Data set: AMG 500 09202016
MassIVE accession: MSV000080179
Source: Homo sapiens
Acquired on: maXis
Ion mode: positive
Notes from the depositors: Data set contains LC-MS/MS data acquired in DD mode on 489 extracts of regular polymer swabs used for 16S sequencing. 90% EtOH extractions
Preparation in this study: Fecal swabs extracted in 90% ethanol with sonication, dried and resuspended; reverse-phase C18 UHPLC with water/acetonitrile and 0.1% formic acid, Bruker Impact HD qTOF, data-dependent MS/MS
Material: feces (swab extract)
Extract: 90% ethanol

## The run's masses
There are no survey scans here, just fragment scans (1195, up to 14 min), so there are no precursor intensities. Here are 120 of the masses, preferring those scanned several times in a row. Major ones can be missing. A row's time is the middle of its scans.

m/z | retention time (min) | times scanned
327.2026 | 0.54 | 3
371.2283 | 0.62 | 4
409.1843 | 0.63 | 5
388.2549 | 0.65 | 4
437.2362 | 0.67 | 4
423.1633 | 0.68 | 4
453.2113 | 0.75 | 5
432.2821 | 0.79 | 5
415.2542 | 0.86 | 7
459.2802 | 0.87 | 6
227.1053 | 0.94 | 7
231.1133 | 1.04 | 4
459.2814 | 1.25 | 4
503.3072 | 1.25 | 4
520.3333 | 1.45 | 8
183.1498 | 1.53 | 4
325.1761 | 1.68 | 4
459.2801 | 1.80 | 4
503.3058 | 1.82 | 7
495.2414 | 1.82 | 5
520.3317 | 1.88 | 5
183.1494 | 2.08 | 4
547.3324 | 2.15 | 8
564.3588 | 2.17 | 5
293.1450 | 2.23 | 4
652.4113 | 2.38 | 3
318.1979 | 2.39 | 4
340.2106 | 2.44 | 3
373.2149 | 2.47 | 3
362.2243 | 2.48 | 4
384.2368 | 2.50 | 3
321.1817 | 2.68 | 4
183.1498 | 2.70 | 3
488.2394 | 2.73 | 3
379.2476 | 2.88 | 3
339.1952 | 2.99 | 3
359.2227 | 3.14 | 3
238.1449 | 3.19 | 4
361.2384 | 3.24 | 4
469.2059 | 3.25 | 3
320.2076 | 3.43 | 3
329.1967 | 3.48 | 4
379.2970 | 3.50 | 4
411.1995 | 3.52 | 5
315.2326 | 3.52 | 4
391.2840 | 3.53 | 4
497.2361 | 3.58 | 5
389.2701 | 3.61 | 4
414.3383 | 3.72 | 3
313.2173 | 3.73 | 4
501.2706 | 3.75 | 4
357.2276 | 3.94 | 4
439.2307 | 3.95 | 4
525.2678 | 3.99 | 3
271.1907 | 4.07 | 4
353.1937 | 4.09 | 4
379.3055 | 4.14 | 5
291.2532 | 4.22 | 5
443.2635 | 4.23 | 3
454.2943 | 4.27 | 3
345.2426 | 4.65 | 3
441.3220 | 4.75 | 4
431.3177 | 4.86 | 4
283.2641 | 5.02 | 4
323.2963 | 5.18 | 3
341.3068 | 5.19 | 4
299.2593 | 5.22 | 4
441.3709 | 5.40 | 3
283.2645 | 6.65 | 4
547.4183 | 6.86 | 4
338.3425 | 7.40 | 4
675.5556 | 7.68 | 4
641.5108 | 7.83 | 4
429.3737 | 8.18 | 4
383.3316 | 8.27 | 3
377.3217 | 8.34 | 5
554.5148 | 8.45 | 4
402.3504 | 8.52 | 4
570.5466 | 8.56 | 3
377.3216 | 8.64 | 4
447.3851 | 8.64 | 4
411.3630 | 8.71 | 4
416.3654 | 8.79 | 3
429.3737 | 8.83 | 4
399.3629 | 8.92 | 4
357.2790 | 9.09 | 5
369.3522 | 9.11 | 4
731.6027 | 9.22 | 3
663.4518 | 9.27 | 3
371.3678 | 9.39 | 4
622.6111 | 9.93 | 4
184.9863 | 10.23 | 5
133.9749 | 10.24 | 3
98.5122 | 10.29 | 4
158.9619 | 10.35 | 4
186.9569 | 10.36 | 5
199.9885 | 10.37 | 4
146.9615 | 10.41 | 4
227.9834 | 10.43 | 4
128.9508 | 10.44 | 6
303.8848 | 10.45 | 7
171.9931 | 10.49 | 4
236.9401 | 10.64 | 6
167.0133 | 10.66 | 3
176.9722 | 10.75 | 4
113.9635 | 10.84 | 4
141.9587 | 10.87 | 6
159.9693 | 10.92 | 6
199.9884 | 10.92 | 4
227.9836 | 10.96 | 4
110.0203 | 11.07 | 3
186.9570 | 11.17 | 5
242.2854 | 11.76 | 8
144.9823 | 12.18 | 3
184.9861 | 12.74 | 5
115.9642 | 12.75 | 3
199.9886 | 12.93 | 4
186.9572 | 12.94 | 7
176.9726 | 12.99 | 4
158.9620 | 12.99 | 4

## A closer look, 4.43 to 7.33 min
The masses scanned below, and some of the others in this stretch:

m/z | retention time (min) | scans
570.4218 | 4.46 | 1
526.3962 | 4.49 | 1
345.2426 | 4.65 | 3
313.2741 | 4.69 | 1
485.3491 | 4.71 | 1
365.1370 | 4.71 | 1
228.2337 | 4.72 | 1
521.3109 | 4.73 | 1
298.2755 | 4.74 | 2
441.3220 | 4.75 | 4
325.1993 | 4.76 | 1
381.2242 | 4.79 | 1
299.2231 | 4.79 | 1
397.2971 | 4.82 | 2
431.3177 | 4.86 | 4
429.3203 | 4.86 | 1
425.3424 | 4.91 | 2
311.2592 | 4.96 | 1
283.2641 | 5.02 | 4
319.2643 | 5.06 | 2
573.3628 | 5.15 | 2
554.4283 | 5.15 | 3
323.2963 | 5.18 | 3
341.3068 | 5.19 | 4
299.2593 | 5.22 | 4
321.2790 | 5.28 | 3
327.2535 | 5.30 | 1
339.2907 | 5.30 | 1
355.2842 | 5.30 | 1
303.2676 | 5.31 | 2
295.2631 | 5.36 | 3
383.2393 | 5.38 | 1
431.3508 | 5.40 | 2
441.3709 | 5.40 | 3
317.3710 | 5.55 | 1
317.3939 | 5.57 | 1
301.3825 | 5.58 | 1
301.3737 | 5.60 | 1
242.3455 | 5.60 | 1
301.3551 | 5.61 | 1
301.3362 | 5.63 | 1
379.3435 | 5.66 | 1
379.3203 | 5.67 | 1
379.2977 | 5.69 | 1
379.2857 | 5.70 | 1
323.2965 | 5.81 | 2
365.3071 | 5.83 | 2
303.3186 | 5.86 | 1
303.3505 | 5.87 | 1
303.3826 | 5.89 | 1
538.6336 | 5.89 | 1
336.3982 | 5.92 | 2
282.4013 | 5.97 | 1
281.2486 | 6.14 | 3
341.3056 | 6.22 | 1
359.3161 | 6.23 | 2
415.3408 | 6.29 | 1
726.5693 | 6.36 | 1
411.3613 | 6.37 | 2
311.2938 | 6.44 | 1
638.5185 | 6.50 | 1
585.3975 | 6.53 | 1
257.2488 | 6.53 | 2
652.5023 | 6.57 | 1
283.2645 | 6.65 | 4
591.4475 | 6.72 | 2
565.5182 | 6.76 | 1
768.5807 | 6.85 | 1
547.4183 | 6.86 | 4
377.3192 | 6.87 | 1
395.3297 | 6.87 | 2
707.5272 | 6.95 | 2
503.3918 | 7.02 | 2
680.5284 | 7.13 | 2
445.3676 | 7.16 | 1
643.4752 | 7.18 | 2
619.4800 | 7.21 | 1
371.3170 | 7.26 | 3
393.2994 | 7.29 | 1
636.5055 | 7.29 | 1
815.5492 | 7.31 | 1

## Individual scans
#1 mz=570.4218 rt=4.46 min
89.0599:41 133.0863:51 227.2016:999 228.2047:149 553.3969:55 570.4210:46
[M+NH4]+ of C28H56O10; probably CCCCCCCCCCCC(=O)OCCOCCOCCOCCOCCOCCOCCOCCO or a near isomer. Class: Fatty Acyls.
Assigned peaks: 89.0599 C4H9O2+ | 133.0863 C6H13O3+ | 227.2016 C14H27O2+ | 553.3969 C28H57O10+ | 570.4210 C28H60NO10+ precursor

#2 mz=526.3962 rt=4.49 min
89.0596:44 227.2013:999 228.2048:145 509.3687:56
[M+NH4]+ of C26H52O9; probably CCCCCCCCCCCC(=O)OCCOCCOCCOCCOCCOCCOCCO or a near isomer. Class: Fatty Acyls.
Assigned peaks: 89.0596 C4H9O2+ | 227.2013 C14H27O2+ | 509.3687 C26H53O9+

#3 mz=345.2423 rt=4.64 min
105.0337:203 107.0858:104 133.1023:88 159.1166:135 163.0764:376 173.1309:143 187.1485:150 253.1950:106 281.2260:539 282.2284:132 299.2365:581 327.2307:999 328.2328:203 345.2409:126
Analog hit: a known compound | CC1(C(=O)O)CCCC2(C)C1CCC13CC(CCC21)C1(CO)OC31 | [M+H-H2O]+ | delta +28.0313 | +C2H4. That gives C22H33O3+. Treat the relationship as a lead only.
Assigned peaks: 107.0858 C8H11+ | 133.1023 C10H13+ | 159.1166 C12H15+ | 173.1309 C13H17+ | 187.1485 C14H19+ | 253.1950 C19H25+ | 281.2260 C21H29+ | 299.2365 C21H31O+ | 327.2307 C22H31O2+ | 345.2409 C22H33O3+ precursor

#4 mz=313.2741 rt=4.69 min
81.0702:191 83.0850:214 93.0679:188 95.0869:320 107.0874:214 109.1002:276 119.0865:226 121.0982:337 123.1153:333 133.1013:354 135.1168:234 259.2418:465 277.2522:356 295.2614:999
Composition C19H37O3+; not identified further.
Assigned peaks: 81.0702 C6H9+ | 83.0850 C6H11+ | 95.0869 C7H11+ | 107.0874 C8H11+ | 109.1002 C8H13+ | 119.0865 C9H11+ | 123.1153 C9H15+ | 133.1013 C10H13+ | 135.1168 C10H15+ | 259.2418 C19H31+ | 277.2522 C19H33O+ | 295.2614 C19H35O2+

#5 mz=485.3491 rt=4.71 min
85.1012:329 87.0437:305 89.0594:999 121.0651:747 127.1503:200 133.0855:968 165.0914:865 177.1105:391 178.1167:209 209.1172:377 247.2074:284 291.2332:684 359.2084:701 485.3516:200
Tentatively CCCCCCCCCc1ccc(OCCOCCOCCOCCOCCOCCO)cc1 or a related isomer (C27H48O7, [M+H]+). Class: Benzene and substituted derivatives.
Assigned peaks: 85.1012 C6H13+ | 87.0437 C4H7O2+ | 121.0651 C8H9O+ | 165.0914 C10H13O2+ | 209.1172 C12H17O3+ | 247.2074 C17H27O+ | 291.2332 C19H31O2+ | 359.2084 C18H31O7+ | 485.3516 C27H49O7+ precursor
Chance of each structure for C27H48O7 [M+H]+: CCCCCCCCCc1ccc(OCCOCCOCCOCCOCCOCCO)cc1 (11%) | CCCCCCC(C)(C)c1ccc(OCCOCCOCCOCCOCCOCCO)cc1 (11%) | none of these (78%)

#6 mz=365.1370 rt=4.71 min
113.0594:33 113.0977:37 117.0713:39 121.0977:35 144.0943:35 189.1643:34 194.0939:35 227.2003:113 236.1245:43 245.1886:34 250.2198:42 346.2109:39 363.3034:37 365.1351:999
Composition C20H22NaO5+; not identified further. Another ion of the same compound would help confirm this.

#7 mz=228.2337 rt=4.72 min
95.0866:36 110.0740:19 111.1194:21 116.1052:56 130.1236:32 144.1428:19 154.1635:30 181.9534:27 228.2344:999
Best ion formula, uncertain: C14H30NO+. A better scan would help confirm this.

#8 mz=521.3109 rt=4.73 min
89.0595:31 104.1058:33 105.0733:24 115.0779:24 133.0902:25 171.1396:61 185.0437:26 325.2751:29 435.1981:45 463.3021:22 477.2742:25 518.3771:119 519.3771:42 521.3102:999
Best ion formula, uncertain: C27H46NaO8+. This spectrum alone may not be enough to confirm it.

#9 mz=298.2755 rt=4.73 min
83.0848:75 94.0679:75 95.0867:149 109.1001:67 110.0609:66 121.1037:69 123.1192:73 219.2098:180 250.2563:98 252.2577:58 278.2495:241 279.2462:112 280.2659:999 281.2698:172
Composition C18H36NO2+; not identified further.
Assigned peaks: 83.0848 C6H11+ | 95.0867 C7H11+ | 109.1001 C8H13+ | 110.0609 C6H8NO+ | 219.2098 C16H27+ | 280.2659 C18H34NO+

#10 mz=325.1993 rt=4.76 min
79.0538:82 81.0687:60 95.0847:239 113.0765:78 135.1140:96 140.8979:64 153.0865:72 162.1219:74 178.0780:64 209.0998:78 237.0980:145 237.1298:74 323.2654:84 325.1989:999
Composition C16H30NaO5+; not identified further. Another ion of the same compound would help confirm this.

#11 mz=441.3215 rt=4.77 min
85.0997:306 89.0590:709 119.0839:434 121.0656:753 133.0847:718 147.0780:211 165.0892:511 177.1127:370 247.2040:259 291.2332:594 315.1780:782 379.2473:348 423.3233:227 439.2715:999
C25H45O6+; most likely C25H44O6 as [M+H]+. No structure assigned.
Assigned peaks: 85.0997 C6H13+ | 119.0839 C9H11+ | 121.0656 C8H9O+ | 247.2040 C17H27O+ | 291.2332 C19H31O2+ | 315.1780 C16H27O6+ | 379.2473 C22H35O5+
Chance of each structure for C25H44O6 [M+H]+: CCCCCCC(C)(C)c1ccc(OCCOCCOCCOCCOCCO)cc1 (21%) | CCCCCCCCCc1ccc(OCCOCCOCCOCCOCCO)cc1 (12%) | none of these (67%)

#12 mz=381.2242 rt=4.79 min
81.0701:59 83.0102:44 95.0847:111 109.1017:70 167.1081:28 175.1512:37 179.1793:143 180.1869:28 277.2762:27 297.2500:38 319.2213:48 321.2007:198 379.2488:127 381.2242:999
Best ion formula, uncertain: C19H34NaO6+. A better scan would help confirm this.
Assigned peaks: 81.0701 C6H9+ | 83.0102 C2H4NaO2+ | 109.1017 C8H13+ | 167.1081 C10H15O2+ | 179.1793 C13H23+ | 319.2213 C18H32NaO3+ | 321.2007 C17H30NaO4+ | 381.2242 C19H34NaO6+ precursor

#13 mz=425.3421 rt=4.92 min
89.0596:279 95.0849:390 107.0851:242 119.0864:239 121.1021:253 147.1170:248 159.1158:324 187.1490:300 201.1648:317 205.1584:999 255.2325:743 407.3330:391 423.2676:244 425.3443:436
Composition C29H45O2+; not identified further.
Assigned peaks: 95.0849 C7H11+ | 107.0851 C8H11+ | 119.0864 C9H11+ | 121.1021 C9H13+ | 147.1170 C11H15+ | 159.1158 C12H15+ | 187.1490 C14H19+ | 201.1648 C15H21+ | 205.1584 C14H21O+ | 255.2325 C16H31O2+ | 407.3330 C29H43O+ | 425.3443 C29H45O2+ precursor

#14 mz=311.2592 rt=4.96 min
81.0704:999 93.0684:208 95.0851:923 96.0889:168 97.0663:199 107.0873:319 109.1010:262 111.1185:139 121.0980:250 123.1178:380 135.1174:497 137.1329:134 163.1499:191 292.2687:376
Composition C19H35O3+; not identified further. Class: Fatty Acyls.
Assigned peaks: 81.0704 C6H9+ | 93.0684 C7H9+ | 95.0851 C7H11+ | 97.0663 C6H9O+ | 107.0873 C8H11+ | 109.1010 C8H13+ | 111.1185 C8H15+ | 123.1178 C9H15+ | 135.1174 C10H15+ | 137.1329 C10H17+ | 163.1499 C12H19+

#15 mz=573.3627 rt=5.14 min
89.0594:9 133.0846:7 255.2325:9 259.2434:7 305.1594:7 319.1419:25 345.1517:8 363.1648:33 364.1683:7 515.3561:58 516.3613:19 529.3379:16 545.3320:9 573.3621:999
C28H54NaO10+; most likely C28H54O10 as [M+Na]+. No structure assigned.
Assigned peaks: 89.0594 C4H9O2+ | 133.0846 C6H13O3+ | 255.2325 C16H31O2+ | 259.2434 C19H31+ | 319.1419 C14H23O8+ | 345.1517 C14H26NaO8+ | 545.3320 C26H50NaO10+ | 573.3621 C28H54NaO10+ precursor
Chance of each structure for C28H54O10 [M+Na]+: CCCCCCCCCCCCCC(=O)OCCOCCOCCOCCOCCOCCOCC(=O)O (in silico) (22%) | none of these (78%)

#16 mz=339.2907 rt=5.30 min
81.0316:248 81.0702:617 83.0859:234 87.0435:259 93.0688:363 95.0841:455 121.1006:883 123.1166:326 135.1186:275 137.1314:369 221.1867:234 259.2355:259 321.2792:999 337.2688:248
Composition C21H39O3+; not identified further.
Assigned peaks: 81.0702 C6H9+ | 83.0859 C6H11+ | 87.0435 C4H7O2+ | 93.0688 C7H9+ | 95.0841 C7H11+ | 121.1006 C9H13+ | 123.1166 C9H15+ | 135.1186 C10H15+ | 137.1314 C10H17+ | 321.2792 C21H37O2+

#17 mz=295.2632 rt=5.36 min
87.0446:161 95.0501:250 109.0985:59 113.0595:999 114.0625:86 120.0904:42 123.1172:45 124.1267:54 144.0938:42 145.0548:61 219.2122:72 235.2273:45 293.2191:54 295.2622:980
Composition C19H35O2+; not identified further.
Assigned peaks: 87.0446 C4H7O2+ | 95.0501 C6H7O+ | 113.0595 C6H9O2+ | 123.1172 C9H15+ | 219.2122 C16H27+ | 295.2622 C19H35O2+ precursor
Chance of each structure for C19H34O2 [M+H]+: tridecyl (2E,4E)-hexa-2,4-dienoate, CC=CC=CC(=O)OCCCCCCCCCCCCC (13%) | none of these (87%)

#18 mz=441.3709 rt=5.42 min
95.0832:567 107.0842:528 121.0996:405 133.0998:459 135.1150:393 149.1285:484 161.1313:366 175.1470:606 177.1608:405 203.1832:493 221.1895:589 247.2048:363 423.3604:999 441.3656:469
Composition C30H49O2+; not identified further. Class: Prenol lipids.
Assigned peaks: 107.0842 C8H11+ | 121.0996 C9H13+ | 133.0998 C10H13+ | 161.1313 C12H17+ | 175.1470 C13H19+ | 221.1895 C15H25O+ | 247.2048 C17H27O+ | 423.3604 C30H47O+

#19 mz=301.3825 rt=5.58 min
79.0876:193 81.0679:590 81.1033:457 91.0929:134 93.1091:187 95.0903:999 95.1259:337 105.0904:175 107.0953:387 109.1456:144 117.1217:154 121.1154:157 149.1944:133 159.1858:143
No confident match or formula.

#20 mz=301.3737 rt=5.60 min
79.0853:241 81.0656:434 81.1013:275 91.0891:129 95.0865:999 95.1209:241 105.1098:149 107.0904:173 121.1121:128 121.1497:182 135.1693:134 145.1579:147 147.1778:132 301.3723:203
By mass alone: 95.0865 C7H11+.

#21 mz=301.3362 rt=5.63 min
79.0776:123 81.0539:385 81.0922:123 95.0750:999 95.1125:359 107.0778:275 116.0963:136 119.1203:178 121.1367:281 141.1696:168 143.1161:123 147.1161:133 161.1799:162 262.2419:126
No annotation.

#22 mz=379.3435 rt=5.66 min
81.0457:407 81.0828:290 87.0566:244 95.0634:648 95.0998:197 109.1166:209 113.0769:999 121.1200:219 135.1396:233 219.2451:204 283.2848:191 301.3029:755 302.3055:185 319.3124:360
By mass alone: 87.0566 C3H7N2O+, 81.0457 C4H5N2+.

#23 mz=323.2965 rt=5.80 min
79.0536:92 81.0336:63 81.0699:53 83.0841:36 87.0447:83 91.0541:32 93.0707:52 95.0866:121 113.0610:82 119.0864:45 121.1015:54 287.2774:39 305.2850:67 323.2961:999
Composition C21H39O2+; not identified further.
Assigned peaks: 79.0536 C6H7+ | 81.0336 C5H5O+ | 81.0699 C6H9+ | 83.0841 C6H11+ | 87.0447 C4H7O2+ | 91.0541 C7H7+ | 93.0707 C7H9+ | 95.0866 C7H11+ | 113.0610 C6H9O2+ | 119.0864 C9H11+ | 121.1015 C9H13+ | 305.2850 C21H37O+ | 323.2961 C21H39O2+ precursor

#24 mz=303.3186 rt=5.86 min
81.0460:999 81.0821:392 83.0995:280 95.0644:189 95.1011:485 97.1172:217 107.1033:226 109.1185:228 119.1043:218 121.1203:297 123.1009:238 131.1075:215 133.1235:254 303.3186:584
By mass alone: 81.0460 C4H5N2+.

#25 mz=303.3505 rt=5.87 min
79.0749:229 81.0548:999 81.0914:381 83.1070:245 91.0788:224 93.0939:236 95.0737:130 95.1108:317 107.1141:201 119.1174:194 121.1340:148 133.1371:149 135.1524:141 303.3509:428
No annotation.

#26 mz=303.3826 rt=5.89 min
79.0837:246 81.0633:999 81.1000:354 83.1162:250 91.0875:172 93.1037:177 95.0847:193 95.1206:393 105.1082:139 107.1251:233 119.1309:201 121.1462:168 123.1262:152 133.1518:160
By mass alone: 91.0875 C3H11N2O+.

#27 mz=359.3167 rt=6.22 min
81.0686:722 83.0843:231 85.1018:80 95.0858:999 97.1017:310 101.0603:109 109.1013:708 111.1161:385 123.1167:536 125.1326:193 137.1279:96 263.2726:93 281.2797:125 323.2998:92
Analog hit: 2,4-dihydroxyheptadecyl acetate | CCCCCCCCCCCCCC(O)CC(O)COC(C)=O | [M+H]+ | delta +28.0313 | +C2H4. Ion C21H43O4+, neutral C21H42O4. The link is tentative.
Assigned peaks: 81.0686 C6H9+ | 83.0843 C6H11+ | 95.0858 C7H11+ | 97.1017 C7H13+ | 109.1013 C8H13+ | 111.1161 C8H15+ | 123.1167 C9H15+ | 125.1326 C9H17+ | 263.2726 C19H35+

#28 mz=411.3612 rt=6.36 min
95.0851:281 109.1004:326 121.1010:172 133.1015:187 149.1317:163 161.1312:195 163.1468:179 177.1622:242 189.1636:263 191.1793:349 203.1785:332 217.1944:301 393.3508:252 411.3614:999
C29H47O+; most likely C29H46O as [M+H]+. No structure assigned. Class: Prenol lipids.
Assigned peaks: 95.0851 C7H11+ | 109.1004 C8H13+ | 121.1010 C9H13+ | 133.1015 C10H13+ | 149.1317 C11H17+ | 161.1312 C12H17+ | 163.1468 C12H19+ | 177.1622 C13H21+ | 189.1636 C14H21+ | 191.1793 C14H23+ | 203.1785 C15H23+ | 217.1944 C16H25+ | 393.3508 C29H45+ | 411.3614 C29H47O+ precursor
Chance of each structure for C29H46O [M+H]+: CC1(C)CCC2CCC3(C)C(=CCC4C5(C)CCC(=O)C(C)(C)C5CCC43C)C2C1 (29%) | CC1CCC2(C)CCC3(C)C(=CCC4C5(C)CCC(=O)C(C)C5CCC43C)C2C1C (3%) | none of these (68%)

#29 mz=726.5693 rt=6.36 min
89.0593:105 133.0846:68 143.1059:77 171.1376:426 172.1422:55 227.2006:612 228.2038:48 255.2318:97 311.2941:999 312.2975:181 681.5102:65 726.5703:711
C38H80NO11+; most likely C38H76O11 as [M+NH4]+. No structure assigned. Class: Fatty Acyls.
Assigned peaks: 143.1059 C8H15O2+ | 171.1376 C10H19O2+ | 227.2006 C14H27O2+ | 255.2318 C16H31O2+ | 311.2941 C20H39O2+ | 681.5102 C36H73O11+ | 726.5703 C38H80NO11+ precursor
Chance of each structure for C38H76O11 [M+NH4]+: CCCCCCCCCCCCCCCCCC(=O)OCCOCCOCCOCCOCCOCCOCCOCCOCCOCC (49%) | CCCCCCCCCCCCOCCOCCOCCOCCOCCOCCOCCOCCOCCOC(=O)CCCCCCC (10%) | CCCCCCCCC=CCCCCCCCCOCCOCCOCCOCCOCCOCCOCCOCCOCCOCCO (9%) | CCCCCCCCCCCC(=O)OCCOCCOCCOCCOCCOCCOCCOCCOCCOCCCCCCCC (3%) | none of these (29%)

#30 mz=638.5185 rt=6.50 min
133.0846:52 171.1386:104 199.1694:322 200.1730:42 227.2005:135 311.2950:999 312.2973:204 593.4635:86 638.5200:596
[M+NH4]+ of C34H68O9; probably CCCCCCCCCCCCCCCCCC(=O)OCCOCCOCCOCCOCCOCCOCCOCC or a near isomer.
Assigned peaks: 171.1386 C10H19O2+ | 199.1694 C12H23O2+ | 227.2005 C14H27O2+ | 311.2950 C20H39O2+ | 593.4635 C32H65O9+ | 638.5200 C34H72NO9+ precursor

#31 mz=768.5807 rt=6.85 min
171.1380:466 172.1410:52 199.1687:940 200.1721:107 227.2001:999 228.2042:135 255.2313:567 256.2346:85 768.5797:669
C40H82NO12+; most likely C40H78O12 as [M+NH4]+. No structure assigned. Class: Glycerolipids.
Assigned peaks: 171.1380 C10H19O2+ | 199.1687 C12H23O2+ | 227.2001 C14H27O2+ | 255.2313 C16H31O2+ | 768.5797 C40H82NO12+ precursor
Chance of each structure for C40H78O12 [M+NH4]+: CCCCCCCCCCCC(=O)OCCOCCOCCOCCOCCOCCOCCOCCOCCOC(=O)CCCCCCCCC (44%) | CCCCCCCCCCCCCC(=O)OCCOCCOCCOCCOCCOCCOCCOCCOCCOC(=O)CCCCCCC (in silico) (8%) | none of these (48%)

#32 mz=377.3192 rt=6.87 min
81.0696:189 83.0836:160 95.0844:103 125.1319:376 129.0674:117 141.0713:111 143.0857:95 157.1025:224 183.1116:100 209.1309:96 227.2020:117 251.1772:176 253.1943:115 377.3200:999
Composition C28H41+; not identified further. Class: Steroids and steroid derivatives. A better scan would help confirm this.
Assigned peaks: 81.0696 C6H9+ | 95.0844 C7H11+ | 125.1319 C9H17+ | 141.0713 C11H9+ | 143.0857 C11H11+ | 157.1025 C12H13+ | 209.1309 C16H17+ | 251.1772 C19H23+ | 253.1943 C19H25+ | 377.3200 C28H41+ precursor

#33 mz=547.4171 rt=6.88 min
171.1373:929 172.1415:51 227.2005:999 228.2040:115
Tentatively CCCCCCCCCCCC(=O)OCCOCCOCCOCCOCCOC(=O)CCCCCCC or a related isomer (C30H58O8, [M+H]+). Class: Glycerolipids.
Assigned peaks: 171.1373 C10H19O2+ | 227.2005 C14H27O2+

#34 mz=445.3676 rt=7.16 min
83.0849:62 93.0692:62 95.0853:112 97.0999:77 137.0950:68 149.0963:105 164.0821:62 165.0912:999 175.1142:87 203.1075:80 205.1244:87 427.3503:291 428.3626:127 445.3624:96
Composition C29H49O3+; not identified further. Class: Prenol lipids.
Assigned peaks: 83.0849 C6H11+ | 93.0692 C7H9+ | 95.0853 C7H11+ | 97.0999 C7H13+ | 137.0950 C9H13O+ | 149.0963 C10H13O+ | 165.0912 C10H13O2+ | 203.1075 C13H15O2+ | 205.1244 C13H17O2+
Chance of each structure for C29H48O3 [M+H]+: Cc1c(C)c2c(c(C)c1O)CC(=O)C(C)(CCCC(C)CCCC(C)CCCC(C)C)O2 (9%) | Cc1c(C)c2c(c(C)c1O)CCC(C)(CCCC(C)CCCC(C)CCCC1(C)CO1)O2 (in silico) (7%) | Cc1c(C)c2c(c(C)c1O)CCC(C)(CCCC(C)CCCC(C)CCC1OC1(C)C)O2 (in silico) (3%) | none of these (81%)

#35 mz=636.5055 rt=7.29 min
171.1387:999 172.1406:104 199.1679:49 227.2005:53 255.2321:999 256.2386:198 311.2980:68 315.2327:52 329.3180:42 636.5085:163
C34H70NO9+; most likely C34H66O9 as [M+NH4]+. No structure assigned.
Assigned peaks: 171.1387 C10H19O2+ | 199.1679 C12H23O2+ | 227.2005 C14H27O2+ | 255.2321 C16H31O2+ | 311.2980 C20H39O2+ | 315.2327 C21H31O2+ | 329.3180 C24H41+ | 636.5085 C34H70NO9+ precursor
Chance of each structure for C34H66O9 [M+NH4]+: CCCCCCCCCCCCCC(=O)OCCOCCOCCOCCOCCOCCOC(=O)CCCCCCC (in silico) (20%) | CCCCCCCCCCCC(=O)OCCOCCOCCOCCOCCOCCOC(=O)CCCCCCCCC (3%) | none of these (77%)

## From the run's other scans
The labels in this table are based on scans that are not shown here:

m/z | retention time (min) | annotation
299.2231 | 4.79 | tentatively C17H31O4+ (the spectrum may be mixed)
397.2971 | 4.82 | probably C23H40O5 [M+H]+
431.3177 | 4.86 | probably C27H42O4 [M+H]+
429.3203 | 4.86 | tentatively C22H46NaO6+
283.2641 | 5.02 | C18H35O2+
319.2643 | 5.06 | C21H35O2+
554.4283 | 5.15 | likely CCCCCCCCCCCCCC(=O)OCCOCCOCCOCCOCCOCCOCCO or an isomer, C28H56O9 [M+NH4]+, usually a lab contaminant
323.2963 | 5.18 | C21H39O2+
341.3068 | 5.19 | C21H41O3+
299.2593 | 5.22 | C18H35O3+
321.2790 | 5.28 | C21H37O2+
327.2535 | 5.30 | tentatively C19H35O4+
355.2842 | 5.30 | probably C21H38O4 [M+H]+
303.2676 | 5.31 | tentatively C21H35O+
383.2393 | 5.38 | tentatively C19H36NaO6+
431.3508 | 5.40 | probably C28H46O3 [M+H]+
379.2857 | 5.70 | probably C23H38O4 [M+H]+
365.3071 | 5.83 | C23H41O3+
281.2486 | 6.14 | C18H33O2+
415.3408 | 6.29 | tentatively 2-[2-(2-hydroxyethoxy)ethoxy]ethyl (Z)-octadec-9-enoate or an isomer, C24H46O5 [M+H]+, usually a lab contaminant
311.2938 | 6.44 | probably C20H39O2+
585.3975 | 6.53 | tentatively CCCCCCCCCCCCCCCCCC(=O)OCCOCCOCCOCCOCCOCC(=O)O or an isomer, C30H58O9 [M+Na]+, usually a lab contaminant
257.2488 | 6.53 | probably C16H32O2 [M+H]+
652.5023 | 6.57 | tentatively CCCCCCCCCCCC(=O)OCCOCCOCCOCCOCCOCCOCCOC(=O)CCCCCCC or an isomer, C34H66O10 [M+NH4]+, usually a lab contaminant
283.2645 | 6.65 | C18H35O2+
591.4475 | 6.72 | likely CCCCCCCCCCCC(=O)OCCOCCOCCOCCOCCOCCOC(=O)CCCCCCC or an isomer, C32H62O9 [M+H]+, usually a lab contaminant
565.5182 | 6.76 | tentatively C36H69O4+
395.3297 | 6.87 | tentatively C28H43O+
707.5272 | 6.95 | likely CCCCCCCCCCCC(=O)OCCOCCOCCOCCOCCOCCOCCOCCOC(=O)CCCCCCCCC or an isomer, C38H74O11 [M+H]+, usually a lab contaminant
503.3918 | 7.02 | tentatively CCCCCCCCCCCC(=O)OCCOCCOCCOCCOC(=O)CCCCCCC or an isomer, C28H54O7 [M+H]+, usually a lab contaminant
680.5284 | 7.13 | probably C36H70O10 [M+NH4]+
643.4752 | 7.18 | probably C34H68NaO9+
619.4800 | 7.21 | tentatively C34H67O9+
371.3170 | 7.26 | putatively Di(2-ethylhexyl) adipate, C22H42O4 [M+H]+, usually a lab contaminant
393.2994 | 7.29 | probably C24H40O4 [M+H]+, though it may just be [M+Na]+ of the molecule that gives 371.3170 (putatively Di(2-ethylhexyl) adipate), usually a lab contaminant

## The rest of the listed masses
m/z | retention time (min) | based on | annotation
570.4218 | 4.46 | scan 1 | likely CCCCCCCCCCCC(=O)OCCOCCOCCOCCOCCOCCOCCOCCO or an isomer, C28H56O10 [M+NH4]+, usually a lab contaminant
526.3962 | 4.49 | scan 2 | likely CCCCCCCCCCCC(=O)OCCOCCOCCOCCOCCOCCOCCO or an isomer, C26H52O9 [M+NH4]+, usually a lab contaminant
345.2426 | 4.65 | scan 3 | C22H33O3+
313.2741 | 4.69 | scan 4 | C19H37O3+
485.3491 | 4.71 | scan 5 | tentatively CCCCCCCCCc1ccc(OCCOCCOCCOCCOCCOCCO)cc1 or an isomer, C27H48O7 [M+H]+, usually a lab contaminant
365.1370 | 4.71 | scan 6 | probably C20H22NaO5+
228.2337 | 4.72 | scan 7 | tentatively C14H30NO+
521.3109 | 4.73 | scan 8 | tentatively C27H46NaO8+
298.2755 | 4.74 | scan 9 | C18H36NO2+
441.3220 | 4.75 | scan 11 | probably C25H44O6 [M+H]+
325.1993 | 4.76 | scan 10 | probably C16H30NaO5+
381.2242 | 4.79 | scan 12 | tentatively C19H34NaO6+
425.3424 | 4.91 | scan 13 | C29H45O2+
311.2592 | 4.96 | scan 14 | C19H35O3+
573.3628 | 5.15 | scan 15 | probably C28H54O10 [M+Na]+
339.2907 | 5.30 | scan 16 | C21H39O3+
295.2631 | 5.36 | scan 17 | C19H35O2+
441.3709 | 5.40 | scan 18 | C30H49O2+
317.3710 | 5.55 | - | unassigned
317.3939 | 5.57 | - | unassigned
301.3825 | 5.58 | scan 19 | unassigned
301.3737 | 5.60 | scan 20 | unassigned
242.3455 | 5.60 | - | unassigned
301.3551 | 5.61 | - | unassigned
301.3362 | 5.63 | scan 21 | unassigned
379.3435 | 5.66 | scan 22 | unassigned
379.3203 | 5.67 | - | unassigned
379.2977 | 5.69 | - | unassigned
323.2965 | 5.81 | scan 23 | C21H39O2+
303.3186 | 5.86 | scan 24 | unassigned
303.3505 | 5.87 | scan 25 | unassigned
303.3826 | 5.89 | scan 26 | unassigned
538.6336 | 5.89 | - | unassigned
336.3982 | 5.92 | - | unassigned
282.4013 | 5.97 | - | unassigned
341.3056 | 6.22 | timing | probably [M+H-H2O]+ of the molecule that gives 359.3161 (C21H42O4)
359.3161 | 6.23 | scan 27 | probably C21H42O4 [M+H]+
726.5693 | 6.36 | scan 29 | probably C38H76O11 [M+NH4]+
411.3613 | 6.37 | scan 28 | probably C29H46O [M+H]+
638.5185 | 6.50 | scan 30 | likely CCCCCCCCCCCCCCCCCC(=O)OCCOCCOCCOCCOCCOCCOCCOCC or an isomer, C34H68O9 [M+NH4]+, usually a lab contaminant
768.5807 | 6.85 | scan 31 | probably C40H78O12 [M+NH4]+
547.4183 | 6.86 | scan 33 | tentatively CCCCCCCCCCCC(=O)OCCOCCOCCOCCOCCOC(=O)CCCCCCC or an isomer, C30H58O8 [M+H]+, usually a lab contaminant
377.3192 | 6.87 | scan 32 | probably C28H41+
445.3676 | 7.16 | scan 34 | C29H49O3+
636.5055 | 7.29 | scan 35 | probably C34H66O9 [M+NH4]+
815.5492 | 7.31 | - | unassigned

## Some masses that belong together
- At 6.23 min, 2 masses probably come from one molecule, C21H42O4: 359.3161 [M+H]+ and 341.3056 [M+H-H2O]+.